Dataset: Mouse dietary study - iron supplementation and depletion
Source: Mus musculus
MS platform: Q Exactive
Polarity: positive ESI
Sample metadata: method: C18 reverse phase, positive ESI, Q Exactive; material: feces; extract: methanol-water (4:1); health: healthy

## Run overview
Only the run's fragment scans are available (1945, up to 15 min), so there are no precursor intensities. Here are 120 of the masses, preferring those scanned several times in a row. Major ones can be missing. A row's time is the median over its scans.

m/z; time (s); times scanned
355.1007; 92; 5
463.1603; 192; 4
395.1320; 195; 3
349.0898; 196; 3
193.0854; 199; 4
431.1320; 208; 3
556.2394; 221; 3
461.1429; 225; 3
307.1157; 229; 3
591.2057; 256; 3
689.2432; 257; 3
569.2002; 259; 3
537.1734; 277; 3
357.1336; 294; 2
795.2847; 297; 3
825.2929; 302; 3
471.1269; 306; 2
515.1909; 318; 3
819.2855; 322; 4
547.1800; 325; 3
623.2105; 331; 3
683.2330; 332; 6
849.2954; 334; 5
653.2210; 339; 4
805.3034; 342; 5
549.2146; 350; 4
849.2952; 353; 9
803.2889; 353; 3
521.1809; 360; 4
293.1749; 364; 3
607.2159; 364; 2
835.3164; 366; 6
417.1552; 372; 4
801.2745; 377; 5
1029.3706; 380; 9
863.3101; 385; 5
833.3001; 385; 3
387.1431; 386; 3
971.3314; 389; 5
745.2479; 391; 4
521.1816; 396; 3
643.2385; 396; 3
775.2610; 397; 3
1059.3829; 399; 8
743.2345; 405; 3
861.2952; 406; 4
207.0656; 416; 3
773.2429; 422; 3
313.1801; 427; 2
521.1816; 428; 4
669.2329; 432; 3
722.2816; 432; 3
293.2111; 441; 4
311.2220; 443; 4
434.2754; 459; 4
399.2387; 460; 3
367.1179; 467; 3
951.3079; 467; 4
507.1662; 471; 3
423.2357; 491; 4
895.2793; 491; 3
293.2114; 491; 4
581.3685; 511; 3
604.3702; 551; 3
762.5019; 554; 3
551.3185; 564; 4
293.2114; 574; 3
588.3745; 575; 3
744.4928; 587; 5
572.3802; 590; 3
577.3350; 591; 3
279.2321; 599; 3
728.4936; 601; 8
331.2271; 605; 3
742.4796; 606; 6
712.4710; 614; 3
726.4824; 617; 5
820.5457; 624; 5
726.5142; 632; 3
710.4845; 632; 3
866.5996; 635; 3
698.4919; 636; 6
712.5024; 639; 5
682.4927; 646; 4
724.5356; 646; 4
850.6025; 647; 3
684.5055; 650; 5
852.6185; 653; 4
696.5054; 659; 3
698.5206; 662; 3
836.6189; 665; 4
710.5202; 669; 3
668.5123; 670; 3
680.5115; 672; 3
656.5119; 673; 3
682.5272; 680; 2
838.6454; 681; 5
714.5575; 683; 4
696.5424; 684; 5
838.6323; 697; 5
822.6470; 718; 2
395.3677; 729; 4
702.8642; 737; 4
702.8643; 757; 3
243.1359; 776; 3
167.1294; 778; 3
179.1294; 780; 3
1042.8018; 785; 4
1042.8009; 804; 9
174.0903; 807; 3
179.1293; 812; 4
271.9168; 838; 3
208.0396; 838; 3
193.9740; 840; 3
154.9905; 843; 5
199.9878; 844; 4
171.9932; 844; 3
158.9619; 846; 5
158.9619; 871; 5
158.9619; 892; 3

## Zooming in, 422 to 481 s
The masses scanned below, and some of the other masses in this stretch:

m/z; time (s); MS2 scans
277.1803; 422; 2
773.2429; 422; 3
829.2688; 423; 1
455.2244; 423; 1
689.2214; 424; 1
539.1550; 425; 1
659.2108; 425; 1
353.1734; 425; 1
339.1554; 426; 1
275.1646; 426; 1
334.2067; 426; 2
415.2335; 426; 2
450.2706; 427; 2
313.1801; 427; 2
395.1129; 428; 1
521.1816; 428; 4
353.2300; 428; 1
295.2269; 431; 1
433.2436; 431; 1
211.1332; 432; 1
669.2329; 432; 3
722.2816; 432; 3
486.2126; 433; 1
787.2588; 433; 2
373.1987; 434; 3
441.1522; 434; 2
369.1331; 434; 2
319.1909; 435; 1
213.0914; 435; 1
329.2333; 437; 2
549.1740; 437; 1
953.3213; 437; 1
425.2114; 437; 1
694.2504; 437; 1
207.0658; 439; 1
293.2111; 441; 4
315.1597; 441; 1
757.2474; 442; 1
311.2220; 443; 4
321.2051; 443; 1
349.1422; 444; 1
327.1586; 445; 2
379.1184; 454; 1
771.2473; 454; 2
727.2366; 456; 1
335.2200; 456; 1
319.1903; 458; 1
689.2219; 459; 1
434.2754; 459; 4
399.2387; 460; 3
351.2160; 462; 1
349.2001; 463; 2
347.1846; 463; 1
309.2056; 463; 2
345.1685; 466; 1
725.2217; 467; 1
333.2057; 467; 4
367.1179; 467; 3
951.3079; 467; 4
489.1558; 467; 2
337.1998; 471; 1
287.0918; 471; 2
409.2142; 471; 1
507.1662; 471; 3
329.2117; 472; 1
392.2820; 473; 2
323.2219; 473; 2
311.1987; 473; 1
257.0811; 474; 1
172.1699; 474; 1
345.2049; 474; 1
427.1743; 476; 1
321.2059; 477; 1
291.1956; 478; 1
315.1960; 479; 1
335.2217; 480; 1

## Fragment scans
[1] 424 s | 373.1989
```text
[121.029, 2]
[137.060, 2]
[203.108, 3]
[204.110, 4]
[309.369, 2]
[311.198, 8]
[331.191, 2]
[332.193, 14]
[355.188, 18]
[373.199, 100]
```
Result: Likely formula C20H30O5 ([M+Na]+, ion C20H30NaO5+). Confidence 0.90.
Peak formulas, by exact mass:
  121.029 C7H5O2+
  137.060 C8H9O2+
  203.108 C13H15O2+
  331.191 C20H27O4+
  355.188 C20H28NaO4+ (H2O lost)
  373.199 C20H30NaO5+ precursor

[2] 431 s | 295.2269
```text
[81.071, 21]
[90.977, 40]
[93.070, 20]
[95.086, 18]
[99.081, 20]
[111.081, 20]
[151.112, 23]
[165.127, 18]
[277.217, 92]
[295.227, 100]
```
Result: Ion formula C18H31O3+; adduct and structure open. Confidence 1.00.
Peak formulas, by exact mass:
  81.071 C6H9+
  93.070 C7H9+
  95.086 C7H11+
  99.081 C6H11O+
  111.081 C7H11O+
  151.112 C10H15O+
  165.127 C11H17O+
  277.217 C18H29O2+ (H2O lost)
  295.227 C18H31O3+ precursor

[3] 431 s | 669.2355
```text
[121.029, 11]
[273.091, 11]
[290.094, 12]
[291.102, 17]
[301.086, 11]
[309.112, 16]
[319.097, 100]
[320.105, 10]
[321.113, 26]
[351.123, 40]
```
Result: Ion formula probably C38H37O11+. Confidence 0.67.
Peak formulas, by exact mass:
  121.029 C7H5O2+
  290.094 C19H14O3+•
  291.102 C19H15O3+
  309.112 C19H17O4+
  319.097 C20H15O4+
  320.105 C20H16O4+•
  321.113 C20H17O4+
  351.123 C21H19O5+

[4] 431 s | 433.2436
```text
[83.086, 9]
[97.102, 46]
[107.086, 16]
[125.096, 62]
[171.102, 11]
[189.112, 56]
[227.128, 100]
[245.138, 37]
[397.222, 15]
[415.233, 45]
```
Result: Reads as magnesium adduct ion (MgC18H39N3O5S+). Confidence 0.54.

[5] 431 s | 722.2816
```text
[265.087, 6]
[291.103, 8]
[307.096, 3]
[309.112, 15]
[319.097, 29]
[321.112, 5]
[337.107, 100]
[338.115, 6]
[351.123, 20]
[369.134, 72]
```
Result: Ion formula probably C38H44NO13+. Confidence 0.54.
Peak formulas, by exact mass:
  265.087 C17H13O3+
  291.103 C19H15O3+
  309.112 C19H17O4+
  319.097 C20H15O4+
  337.107 C20H17O5+
  351.123 C21H19O5+
  369.134 C21H21O6+

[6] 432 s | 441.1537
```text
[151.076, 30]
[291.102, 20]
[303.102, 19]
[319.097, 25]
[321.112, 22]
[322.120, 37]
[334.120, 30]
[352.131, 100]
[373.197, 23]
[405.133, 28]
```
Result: Neutral losses: 2 H2O to 405.133. Ranked ion formulas (unconfirmed): C24H25O8+, score 0.26.

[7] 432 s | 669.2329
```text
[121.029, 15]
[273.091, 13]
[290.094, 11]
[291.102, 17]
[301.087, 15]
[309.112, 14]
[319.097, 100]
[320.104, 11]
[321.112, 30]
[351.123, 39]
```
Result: Ion formula probably C38H37O11+. Confidence 0.67.
Peak formulas, by exact mass:
  121.029 C7H5O2+
  273.091 C19H13O2+
  290.094 C19H14O3+•
  291.102 C19H15O3+
  301.087 C20H13O3+
  319.097 C20H15O4+
  321.112 C20H17O4+
  351.123 C21H19O5+

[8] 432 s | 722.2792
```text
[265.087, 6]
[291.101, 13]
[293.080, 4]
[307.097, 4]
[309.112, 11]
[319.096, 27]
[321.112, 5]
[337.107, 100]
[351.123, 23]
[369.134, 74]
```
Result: Ion formula probably C38H44NO13+. Confidence 0.54.
Peak formulas, by exact mass:
  265.087 C17H13O3+
  337.107 C20H17O5+
  351.123 C21H19O5+
  369.134 C21H21O6+

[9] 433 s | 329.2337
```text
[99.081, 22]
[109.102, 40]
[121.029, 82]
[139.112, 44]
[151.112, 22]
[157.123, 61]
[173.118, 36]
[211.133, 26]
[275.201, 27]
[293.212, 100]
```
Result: Likely formula C18H32O5 ([M+H]+, ion C18H33O5+). Confidence 0.81.
Peak formulas, by exact mass:
  99.081 C6H11O+
  109.102 C8H13+
  121.029 C7H5O2+
  139.112 C9H15O+
  151.112 C10H15O+
  157.123 C9H17O2+
  173.118 C9H17O3+
  211.133 C12H19O3+
  275.201 C18H27O2+ (3 H2O lost)
  293.212 C18H29O3+ (2 H2O lost)

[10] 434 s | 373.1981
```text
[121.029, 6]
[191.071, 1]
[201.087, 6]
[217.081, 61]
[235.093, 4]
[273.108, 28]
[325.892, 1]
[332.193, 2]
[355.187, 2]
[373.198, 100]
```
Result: Ion formula probably C20H30NaO5+. This scan alone may not settle the call.

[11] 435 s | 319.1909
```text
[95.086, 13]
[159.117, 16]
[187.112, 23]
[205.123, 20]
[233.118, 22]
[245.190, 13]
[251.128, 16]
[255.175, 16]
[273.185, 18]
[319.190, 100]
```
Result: Ion formula C19H27O4+; adduct and structure open. Confidence 1.00.
Peak formulas, by exact mass:
  95.086 C7H11+
  159.117 C12H15+
  187.112 C13H15O+
  205.123 C13H17O2+
  233.118 C14H17O3+ (C5H10O lost)
  245.190 C17H25O+ (C2H2O3 lost)
  251.128 C14H19O4+ (C5H8 lost)
  255.175 C18H23O+ (CH2O2 + H2O lost)
  273.185 C18H25O2+ (CH2O2 lost)
  319.190 C19H27O4+ precursor

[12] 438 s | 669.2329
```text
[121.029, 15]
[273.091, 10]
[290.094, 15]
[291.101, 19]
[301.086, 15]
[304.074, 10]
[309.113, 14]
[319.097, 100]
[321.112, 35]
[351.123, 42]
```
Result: Ion formula probably C38H37O11+. Confidence 0.67.
Peak formulas, by exact mass:
  121.029 C7H5O2+
  273.091 C19H13O2+
  290.094 C19H14O3+•
  304.074 C19H12O4+•
  309.113 C19H17O4+
  319.097 C20H15O4+
  321.112 C20H17O4+
  351.123 C21H19O5+

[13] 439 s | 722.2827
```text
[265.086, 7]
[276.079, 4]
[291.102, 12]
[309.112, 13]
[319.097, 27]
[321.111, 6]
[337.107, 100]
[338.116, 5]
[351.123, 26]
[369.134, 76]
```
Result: Ion formula probably C38H44NO13+. Confidence 0.54.
Peak formulas, by exact mass:
  265.086 C17H13O3+
  291.102 C19H15O3+
  309.112 C19H17O4+
  319.097 C20H15O4+
  337.107 C20H17O5+
  351.123 C21H19O5+
  369.134 C21H21O6+

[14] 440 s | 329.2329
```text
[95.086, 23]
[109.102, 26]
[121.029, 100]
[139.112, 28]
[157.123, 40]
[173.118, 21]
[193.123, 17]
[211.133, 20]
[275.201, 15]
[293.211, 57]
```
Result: Likely formula C18H32O5 ([M+H]+, ion C18H33O5+). Confidence 0.80.
Peak formulas, by exact mass:
  95.086 C7H11+
  109.102 C8H13+
  121.029 C7H5O2+
  139.112 C9H15O+
  157.123 C9H17O2+
  173.118 C9H17O3+
  211.133 C12H19O3+
  275.201 C18H27O2+ (3 H2O lost)
  293.211 C18H29O3+ (2 H2O lost)

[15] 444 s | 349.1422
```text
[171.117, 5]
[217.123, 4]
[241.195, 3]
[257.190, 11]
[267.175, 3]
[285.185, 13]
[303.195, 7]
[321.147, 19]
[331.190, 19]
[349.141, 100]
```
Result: Ion formula probably C20H22NaO4+. Another ion of the same compound would help confirm this.

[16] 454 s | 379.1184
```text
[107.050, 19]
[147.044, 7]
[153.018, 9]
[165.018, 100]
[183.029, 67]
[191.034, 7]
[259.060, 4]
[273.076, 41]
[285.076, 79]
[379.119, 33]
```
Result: Likely formula C22H18O6 ([M+H]+, ion C22H19O6+). Confidence 1.00. Likely class: Diarylheptanoids.
Peak formulas, by exact mass:
  107.050 C7H7O+
  147.044 C9H7O2+
  153.018 C7H5O4+
  165.018 C8H5O4+
  183.029 C8H7O5+
  191.034 C10H7O4+
  259.060 C14H11O5+
  273.076 C15H13O5+
  285.076 C16H13O5+ (C6H6O lost)
  379.119 C22H19O6+ precursor
Chance of each structure for C22H18O6 [M+H]+:
  Phelligrin A, O=C1CC(c2ccc(O)cc2)Oc2cc(O)c(Cc3ccccc3O)c(O)c21 (7%)
  O=C1CC(c2ccc(O)cc2)Oc2c(Cc3ccccc3O)c(O)cc(O)c21 (in silico) (4%)
  not listed (89%)

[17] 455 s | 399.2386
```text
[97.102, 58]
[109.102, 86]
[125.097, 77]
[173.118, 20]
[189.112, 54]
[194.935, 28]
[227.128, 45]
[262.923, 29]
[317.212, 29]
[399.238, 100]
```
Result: Likely formula C21H34O7 ([M+H]+, ion C21H35O7+). Confidence 0.71.
Peak formulas, by exact mass:
  97.102 C7H13+
  109.102 C8H13+
  125.097 C8H13O+
  173.118 C9H17O3+
  189.112 C9H17O4+
  227.128 C12H19O4+
  317.212 C20H29O3+
  399.238 C21H35O7+ precursor

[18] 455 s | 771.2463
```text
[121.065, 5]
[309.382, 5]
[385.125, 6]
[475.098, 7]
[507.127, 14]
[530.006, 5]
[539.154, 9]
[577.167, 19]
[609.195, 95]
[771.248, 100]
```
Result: Neutral losses: C6H10O5 to 609.195. Fragments with one fitting formula: 121.065 C8H9O+.

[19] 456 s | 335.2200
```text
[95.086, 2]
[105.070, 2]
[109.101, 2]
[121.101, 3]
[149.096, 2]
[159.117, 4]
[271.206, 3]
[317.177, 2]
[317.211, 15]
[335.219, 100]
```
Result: Ion formula probably C18H32NaO4+. Confidence 0.74.
Peak formulas, by exact mass:
  95.086 C7H11+
  105.070 C8H9+
  109.101 C8H13+
  121.101 C9H13+
  149.096 C10H13O+
  159.117 C12H15+
  317.211 C18H30NaO3+ (H2O lost)
  335.219 C18H32NaO4+ precursor

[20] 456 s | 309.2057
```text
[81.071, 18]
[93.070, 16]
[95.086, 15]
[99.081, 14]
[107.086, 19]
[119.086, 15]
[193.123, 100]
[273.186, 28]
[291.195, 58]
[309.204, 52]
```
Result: Neutral losses: H2O to 291.195, 2 H2O to 273.186. Fragments with one fitting formula: 119.086 C9H11+, 107.086 C8H11+, 99.081 C6H11O+, 95.086 C7H11+, 93.070 C7H9+, 81.071 C6H9+.

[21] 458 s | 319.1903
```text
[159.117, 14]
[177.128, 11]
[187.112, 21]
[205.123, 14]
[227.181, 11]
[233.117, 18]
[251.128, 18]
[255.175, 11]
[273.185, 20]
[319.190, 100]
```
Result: Ion formula C19H27O4+; adduct and structure open. Confidence 1.00.
Peak formulas, by exact mass:
  159.117 C12H15+
  177.128 C12H17O+
  187.112 C13H15O+
  205.123 C13H17O2+
  227.181 C17H23+ (C2H4O4 lost)
  233.117 C14H17O3+ (C5H10O lost)
  251.128 C14H19O4+ (C5H8 lost)
  255.175 C18H23O+ (CH2O2 + H2O lost)
  273.185 C18H25O2+ (CH2O2 lost)
  319.190 C19H27O4+ precursor

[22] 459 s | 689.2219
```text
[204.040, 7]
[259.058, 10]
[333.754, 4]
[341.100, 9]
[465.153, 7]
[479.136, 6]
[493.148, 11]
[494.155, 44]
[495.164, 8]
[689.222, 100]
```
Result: Ranked ion formulas (unconfirmed): C35H38NaO13+, score 0.46.

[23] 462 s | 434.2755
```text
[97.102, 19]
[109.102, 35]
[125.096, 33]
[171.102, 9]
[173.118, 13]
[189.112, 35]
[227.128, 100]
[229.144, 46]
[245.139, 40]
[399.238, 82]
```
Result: Likely formula C21H36O8 ([M+NH4]+, ion C21H40NO8+). Confidence 0.98.
Peak formulas, by exact mass:
  97.102 C7H13+
  109.102 C8H13+
  125.096 C8H13O+
  171.102 C9H15O3+
  173.118 C9H17O3+
  189.112 C9H17O4+
  227.128 C12H19O4+
  229.144 C12H21O4+
  245.139 C12H21O5+
  399.238 C21H35O7+ (H2O + NH3 lost)

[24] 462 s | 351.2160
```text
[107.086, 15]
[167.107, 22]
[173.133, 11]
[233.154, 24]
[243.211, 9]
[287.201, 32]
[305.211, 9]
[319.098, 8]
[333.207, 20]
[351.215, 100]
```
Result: Neutral losses: H2O to 333.207, CH2O2 to 305.211, CH2O2 + H2O to 287.201. Ranked ion formulas (unconfirmed): C20H31O5+, score 0.88. Under C20H31O5+: peaks explained: 333.207 C20H29O4+, 305.211 C19H29O3+, 287.201 C19H27O2+, 233.154 C15H21O2+, 173.133 C13H17+, 167.107 C10H15O2+, 107.086 C8H11+.

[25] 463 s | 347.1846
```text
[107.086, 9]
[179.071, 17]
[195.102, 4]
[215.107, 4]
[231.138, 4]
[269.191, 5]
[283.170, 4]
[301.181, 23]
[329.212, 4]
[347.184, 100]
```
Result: Neutral losses: CH2O2 to 301.181. Ranked ion formulas (unconfirmed): C20H27O5+, score 0.86. The first would be C20H26O5 as [M+H]+. Under C20H27O5+: fragments: 301.181 C19H25O3+, 283.170 C19H23O2+, 269.191 C19H25O+, 231.138 C15H19O2+, 215.107 C14H15O2+, 195.102 C11H15O3+, 179.071 C10H11O3+, 107.086 C8H11+.

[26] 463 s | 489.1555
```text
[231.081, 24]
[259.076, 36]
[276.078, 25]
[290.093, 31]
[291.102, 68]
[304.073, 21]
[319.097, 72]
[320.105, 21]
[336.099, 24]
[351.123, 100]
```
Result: Likely formula C28H24O8 ([M+H]+, ion C28H25O8+). Confidence 0.77.
Peak formulas, by exact mass:
  231.081 C17H11O+
  259.076 C18H11O2+
  291.102 C19H15O3+
  304.073 C19H12O4+•
  319.097 C20H15O4+
  320.105 C20H16O4+•
  351.123 C21H19O5+

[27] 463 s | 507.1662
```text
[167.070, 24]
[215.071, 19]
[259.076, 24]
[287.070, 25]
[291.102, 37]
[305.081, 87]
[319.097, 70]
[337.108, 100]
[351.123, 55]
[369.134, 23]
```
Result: Likely formula C28H26O9 ([M+H]+, ion C28H27O9+). Confidence 0.87.
Peak formulas, by exact mass:
  167.070 C9H11O3+
  215.071 C13H11O3+
  259.076 C18H11O2+
  287.070 C19H11O3+
  291.102 C19H15O3+
  305.081 C19H13O4+
  319.097 C20H15O4+
  337.108 C20H17O5+
  351.123 C21H19O5+
  369.134 C21H21O6+
Chance of each structure for C28H26O9 [M+H]+:
  COc1cc(C2Oc3c(OC)cc(C=CC=O)cc3C2COC(=O)c2ccc(O)cc2)cc(OC)c1O (in silico) (21%)
  not listed (79%)

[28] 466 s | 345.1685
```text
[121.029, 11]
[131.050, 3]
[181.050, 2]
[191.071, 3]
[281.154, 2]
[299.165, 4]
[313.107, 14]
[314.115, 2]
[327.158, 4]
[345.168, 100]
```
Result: Neutral losses: H2O to 327.158, CH2O2 to 299.165, CH2O2 + H2O to 281.154.

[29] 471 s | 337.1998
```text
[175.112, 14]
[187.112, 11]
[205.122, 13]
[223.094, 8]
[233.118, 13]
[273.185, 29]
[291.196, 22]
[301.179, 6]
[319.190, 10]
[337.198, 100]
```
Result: Neutral losses: H2O to 319.190, 2 H2O to 301.179, CH2O2 to 291.196, CH2O2 + H2O to 273.185.

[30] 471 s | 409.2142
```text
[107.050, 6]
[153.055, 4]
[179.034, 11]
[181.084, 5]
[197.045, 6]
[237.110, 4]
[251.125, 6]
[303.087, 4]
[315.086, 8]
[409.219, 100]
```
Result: Fragments with one fitting formula: 153.055 C8H9O3+, 107.050 C7H7O+.

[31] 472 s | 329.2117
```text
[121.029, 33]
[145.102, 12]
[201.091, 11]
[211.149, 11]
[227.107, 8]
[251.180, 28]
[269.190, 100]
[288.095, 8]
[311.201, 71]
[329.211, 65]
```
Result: Ion formula C21H29O3+; adduct and structure open. Confidence 1.00.
Peak formulas, by exact mass:
  121.029 C7H5O2+
  145.102 C11H13+
  201.091 C13H13O2+
  211.149 C16H19+
  227.107 C15H15O2+
  251.180 C19H23+ (C2H6O3 lost)
  269.190 C19H25O+ (C2H4O2 lost)
  329.211 C21H29O3+ precursor

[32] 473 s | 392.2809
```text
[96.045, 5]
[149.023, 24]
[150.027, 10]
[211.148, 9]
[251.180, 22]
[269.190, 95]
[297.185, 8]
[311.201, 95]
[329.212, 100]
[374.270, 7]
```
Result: Likely formula C23H34O4 ([M+NH4]+, ion C23H38NO4+). Confidence 0.79.
Peak formulas, by exact mass:
  149.023 C8H5O3+
  211.148 C16H19+
  311.201 C21H27O2+
  329.212 C21H29O3+
  374.270 C23H36NO3+ (H2O lost)

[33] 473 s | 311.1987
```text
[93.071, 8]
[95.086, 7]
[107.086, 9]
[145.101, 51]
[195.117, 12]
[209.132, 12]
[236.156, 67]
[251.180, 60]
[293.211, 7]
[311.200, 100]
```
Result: Fragments with one fitting formula: 145.101 C11H13+, 107.086 C8H11+, 95.086 C7H11+, 93.071 C7H9+.

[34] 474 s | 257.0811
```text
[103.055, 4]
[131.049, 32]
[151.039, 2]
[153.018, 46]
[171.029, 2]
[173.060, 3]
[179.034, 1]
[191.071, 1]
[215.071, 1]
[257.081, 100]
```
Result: Putatively Pinocembrin (C15H12O4, [M+H]+): O=C1CC(c2ccccc2)Oc2cc(O)cc(O)c21.
Peak formulas, by exact mass:
  103.055 C8H7+
  131.049 C9H7O+
  151.039 C8H7O3+
  153.018 C7H5O4+
  173.060 C11H9O2+ (C4H4O2 lost)
  179.034 C9H7O4+ (piece *C1CC(=O)c2c(O)cc(O)cc2O1)
  191.071 C11H11O3+ (C4H2O lost)
  215.071 C13H11O3+ (C2H2O lost)
  257.081 C15H13O4+ precursor

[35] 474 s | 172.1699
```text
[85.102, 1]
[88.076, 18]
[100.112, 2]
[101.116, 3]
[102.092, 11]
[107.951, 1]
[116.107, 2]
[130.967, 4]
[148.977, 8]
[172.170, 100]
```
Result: Likely formula C10H21NO ([M+H]+, ion C10H22NO+). Confidence 0.98.
Peak formulas, by exact mass:
  85.102 C6H13+ (C4H9NO lost)
  88.076 C4H10NO+ (C6H12 lost)
  100.112 C6H14N+ (C4H8O lost)
  102.092 C5H12NO+ (C5H10 lost)
  116.107 C6H14NO+ (C4H8 lost)
  172.170 C10H22NO+ precursor
Chance of each structure for C10H21NO [M+H]+:
  Decanamide, CCCCCCCCCC(N)=O (12%)
  N,N-Dimethyloctanamide, CCCCCCCC(=O)N(C)C (7%)
  not listed (81%)

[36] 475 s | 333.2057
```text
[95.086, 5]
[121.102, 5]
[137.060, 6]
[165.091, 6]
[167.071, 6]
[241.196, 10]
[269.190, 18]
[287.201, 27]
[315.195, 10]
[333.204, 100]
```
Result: Neutral losses: H2O to 315.195, CH2O2 to 287.201, CH2O2 + H2O to 269.190. Fragments with one fitting formula: 137.060 C8H9O2+, 121.102 C9H13+, 95.086 C7H11+.

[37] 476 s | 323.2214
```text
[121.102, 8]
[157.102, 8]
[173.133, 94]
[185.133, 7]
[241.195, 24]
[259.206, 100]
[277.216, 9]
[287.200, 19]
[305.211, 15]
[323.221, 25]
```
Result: Likely formula C19H30O4 ([M+H]+, ion C19H31O4+). Confidence 0.81.
Peak formulas, by exact mass:
  121.102 C9H13+
  157.102 C12H13+
  173.133 C13H17+
  241.195 C18H25+
  259.206 C18H27O+ (CH2O2 + H2O lost)
  305.211 C19H29O3+ (H2O lost)
  323.221 C19H31O4+ precursor

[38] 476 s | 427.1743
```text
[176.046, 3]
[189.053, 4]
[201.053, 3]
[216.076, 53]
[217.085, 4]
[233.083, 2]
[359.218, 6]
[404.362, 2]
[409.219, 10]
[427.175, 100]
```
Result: Likely formula C22H28O7 ([M+Na]+, ion C22H28NaO7+). Confidence 0.82.
Peak formulas, by exact mass:
  189.053 C9H10NaO3+
  201.053 C10H10NaO3+
  216.076 C11H13NaO3+•
  217.085 C11H14NaO3+
  427.175 C22H28NaO7+ precursor
Chance of each structure for C22H28O7 [M+Na]+:
  C=CCc1cc(OC)c(OC(C)C(O)c2cc(OC)c(O)c(OC)c2)c(OC)c1 (17%)
  C=CCc1cc(OC)c(OC(C)C(O)c2cc(O)c(OC)c(OC)c2)c(OC)c1 (12%)
  not listed (71%)

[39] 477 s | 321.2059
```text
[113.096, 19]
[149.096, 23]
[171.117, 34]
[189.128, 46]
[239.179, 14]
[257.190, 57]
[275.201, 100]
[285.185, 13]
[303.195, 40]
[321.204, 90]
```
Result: Neutral losses: H2O to 303.195, 2 H2O to 285.185, CH2O2 to 275.201, CH2O2 + H2O to 257.190. Fragments with one fitting formula: 171.117 C13H15+, 149.096 C10H13O+, 113.096 C7H13O+.

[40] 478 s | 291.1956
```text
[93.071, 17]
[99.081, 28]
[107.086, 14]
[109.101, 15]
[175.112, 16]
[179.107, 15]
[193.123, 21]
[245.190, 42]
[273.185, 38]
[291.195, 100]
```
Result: Ion formula C18H27O3+; adduct and structure open. Confidence 0.99.
Peak formulas, by exact mass:
  93.071 C7H9+
  99.081 C6H11O+
  107.086 C8H11+
  109.101 C8H13+
  175.112 C12H15O+
  179.107 C11H15O2+
  193.123 C12H17O2+ (C6H10O lost)
  245.190 C17H25O+ (CH2O2 lost)
  273.185 C18H25O2+ (H2O lost)
  291.195 C18H27O3+ precursor

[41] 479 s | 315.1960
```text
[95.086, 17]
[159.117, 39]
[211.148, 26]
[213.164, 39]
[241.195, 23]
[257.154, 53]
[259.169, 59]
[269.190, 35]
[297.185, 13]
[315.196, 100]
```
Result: Ion formula C20H27O3+; adduct and structure open. Confidence 1.00.
Peak formulas, by exact mass:
  95.086 C7H11+
  159.117 C12H15+
  211.148 C16H19+
  213.164 C16H21+
  241.195 C18H25+ (C2H2O3 lost)
  257.154 C17H21O2+ (C3H6O lost)
  259.169 C17H23O2+ (C3H4O lost)
  269.190 C19H25O+ (CH2O2 lost)
  315.196 C20H27O3+ precursor

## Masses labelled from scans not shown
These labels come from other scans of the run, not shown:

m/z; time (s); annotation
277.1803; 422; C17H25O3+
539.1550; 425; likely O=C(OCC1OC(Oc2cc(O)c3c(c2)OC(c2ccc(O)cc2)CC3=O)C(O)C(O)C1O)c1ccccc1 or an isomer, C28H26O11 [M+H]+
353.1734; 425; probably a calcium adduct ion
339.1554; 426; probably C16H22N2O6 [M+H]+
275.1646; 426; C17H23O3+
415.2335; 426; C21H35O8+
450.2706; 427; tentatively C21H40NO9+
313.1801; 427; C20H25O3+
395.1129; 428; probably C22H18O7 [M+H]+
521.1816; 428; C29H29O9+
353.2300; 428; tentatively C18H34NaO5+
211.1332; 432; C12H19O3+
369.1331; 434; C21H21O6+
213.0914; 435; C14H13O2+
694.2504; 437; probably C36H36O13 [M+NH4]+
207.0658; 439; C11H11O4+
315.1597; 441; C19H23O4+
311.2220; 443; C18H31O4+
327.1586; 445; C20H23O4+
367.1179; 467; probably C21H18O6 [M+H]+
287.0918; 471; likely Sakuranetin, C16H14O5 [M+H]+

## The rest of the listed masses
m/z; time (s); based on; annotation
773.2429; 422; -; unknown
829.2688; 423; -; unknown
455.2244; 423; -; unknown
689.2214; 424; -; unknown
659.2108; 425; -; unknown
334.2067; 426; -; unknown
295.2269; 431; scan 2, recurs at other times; C18H31O3+ (perhaps background, or a peak's tail)
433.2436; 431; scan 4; probably a magnesium adduct ion
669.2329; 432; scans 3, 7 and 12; tentatively C38H37O11+
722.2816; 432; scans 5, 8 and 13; tentatively C38H44NO13+
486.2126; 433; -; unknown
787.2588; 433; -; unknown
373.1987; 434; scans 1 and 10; probably C20H30O5 [M+Na]+
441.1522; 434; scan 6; unknown
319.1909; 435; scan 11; C19H27O4+
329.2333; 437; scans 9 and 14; probably C18H32O5 [M+H]+
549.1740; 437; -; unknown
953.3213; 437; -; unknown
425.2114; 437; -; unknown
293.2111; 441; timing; probably [M+H-2H2O]+ of the molecule that gives 329.2333 (C18H32O5)
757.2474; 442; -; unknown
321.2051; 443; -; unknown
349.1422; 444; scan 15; tentatively C20H22NaO4+
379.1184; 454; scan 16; probably C22H18O6 [M+H]+
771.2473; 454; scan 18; unknown
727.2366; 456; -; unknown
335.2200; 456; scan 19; tentatively C18H32NaO4+
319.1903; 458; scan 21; C19H27O4+
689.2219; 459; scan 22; unknown
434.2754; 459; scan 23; probably C21H36O8 [M+NH4]+
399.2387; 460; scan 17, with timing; probably [M+H-H2O]+ of the molecule that gives 434.2754 (C21H36O8)
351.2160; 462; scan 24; unknown
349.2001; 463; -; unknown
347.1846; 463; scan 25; unknown
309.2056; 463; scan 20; unknown
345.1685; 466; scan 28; unknown
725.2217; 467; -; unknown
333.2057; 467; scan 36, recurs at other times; unknown (perhaps background, or a peak's tail)
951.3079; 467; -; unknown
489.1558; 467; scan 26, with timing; probably [M+H-H2O]+ of the molecule that gives 507.1662 (C28H26O9)
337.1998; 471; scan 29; unknown
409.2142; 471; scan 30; unknown
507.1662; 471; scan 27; probably C28H26O9 [M+H]+
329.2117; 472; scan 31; C21H29O3+
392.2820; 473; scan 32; probably C23H34O4 [M+NH4]+
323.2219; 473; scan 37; probably C19H30O4 [M+H]+
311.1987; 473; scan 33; unknown
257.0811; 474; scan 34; putatively Pinocembrin, C15H12O4 [M+H]+
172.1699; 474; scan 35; probably C10H21NO [M+H]+
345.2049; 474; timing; probably [M+Na]+ of the molecule that gives 323.2219 (C19H30O4)
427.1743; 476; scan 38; probably C22H28O7 [M+Na]+
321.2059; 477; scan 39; unknown
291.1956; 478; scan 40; C18H27O3+
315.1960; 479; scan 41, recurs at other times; C20H27O3+ (perhaps background, or a peak's tail)
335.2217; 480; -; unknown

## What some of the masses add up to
- At 437 s, 2 masses probably come from one molecule, C18H32O5: 329.2333 [M+H]+ and 293.2111 [M+H-2H2O]+.
- At 459 s, 2 masses probably come from one molecule, C21H36O8: 434.2754 [M+NH4]+ and 399.2387 [M+H-H2O]+.
- At 471 s, 2 masses probably come from one molecule, C28H26O9: 507.1662 [M+H]+ and 489.1558 [M+H-H2O]+.
- At 473 s, 2 masses probably come from one molecule, C19H30O4: 323.2219 [M+H]+ and 345.2049 [M+Na]+.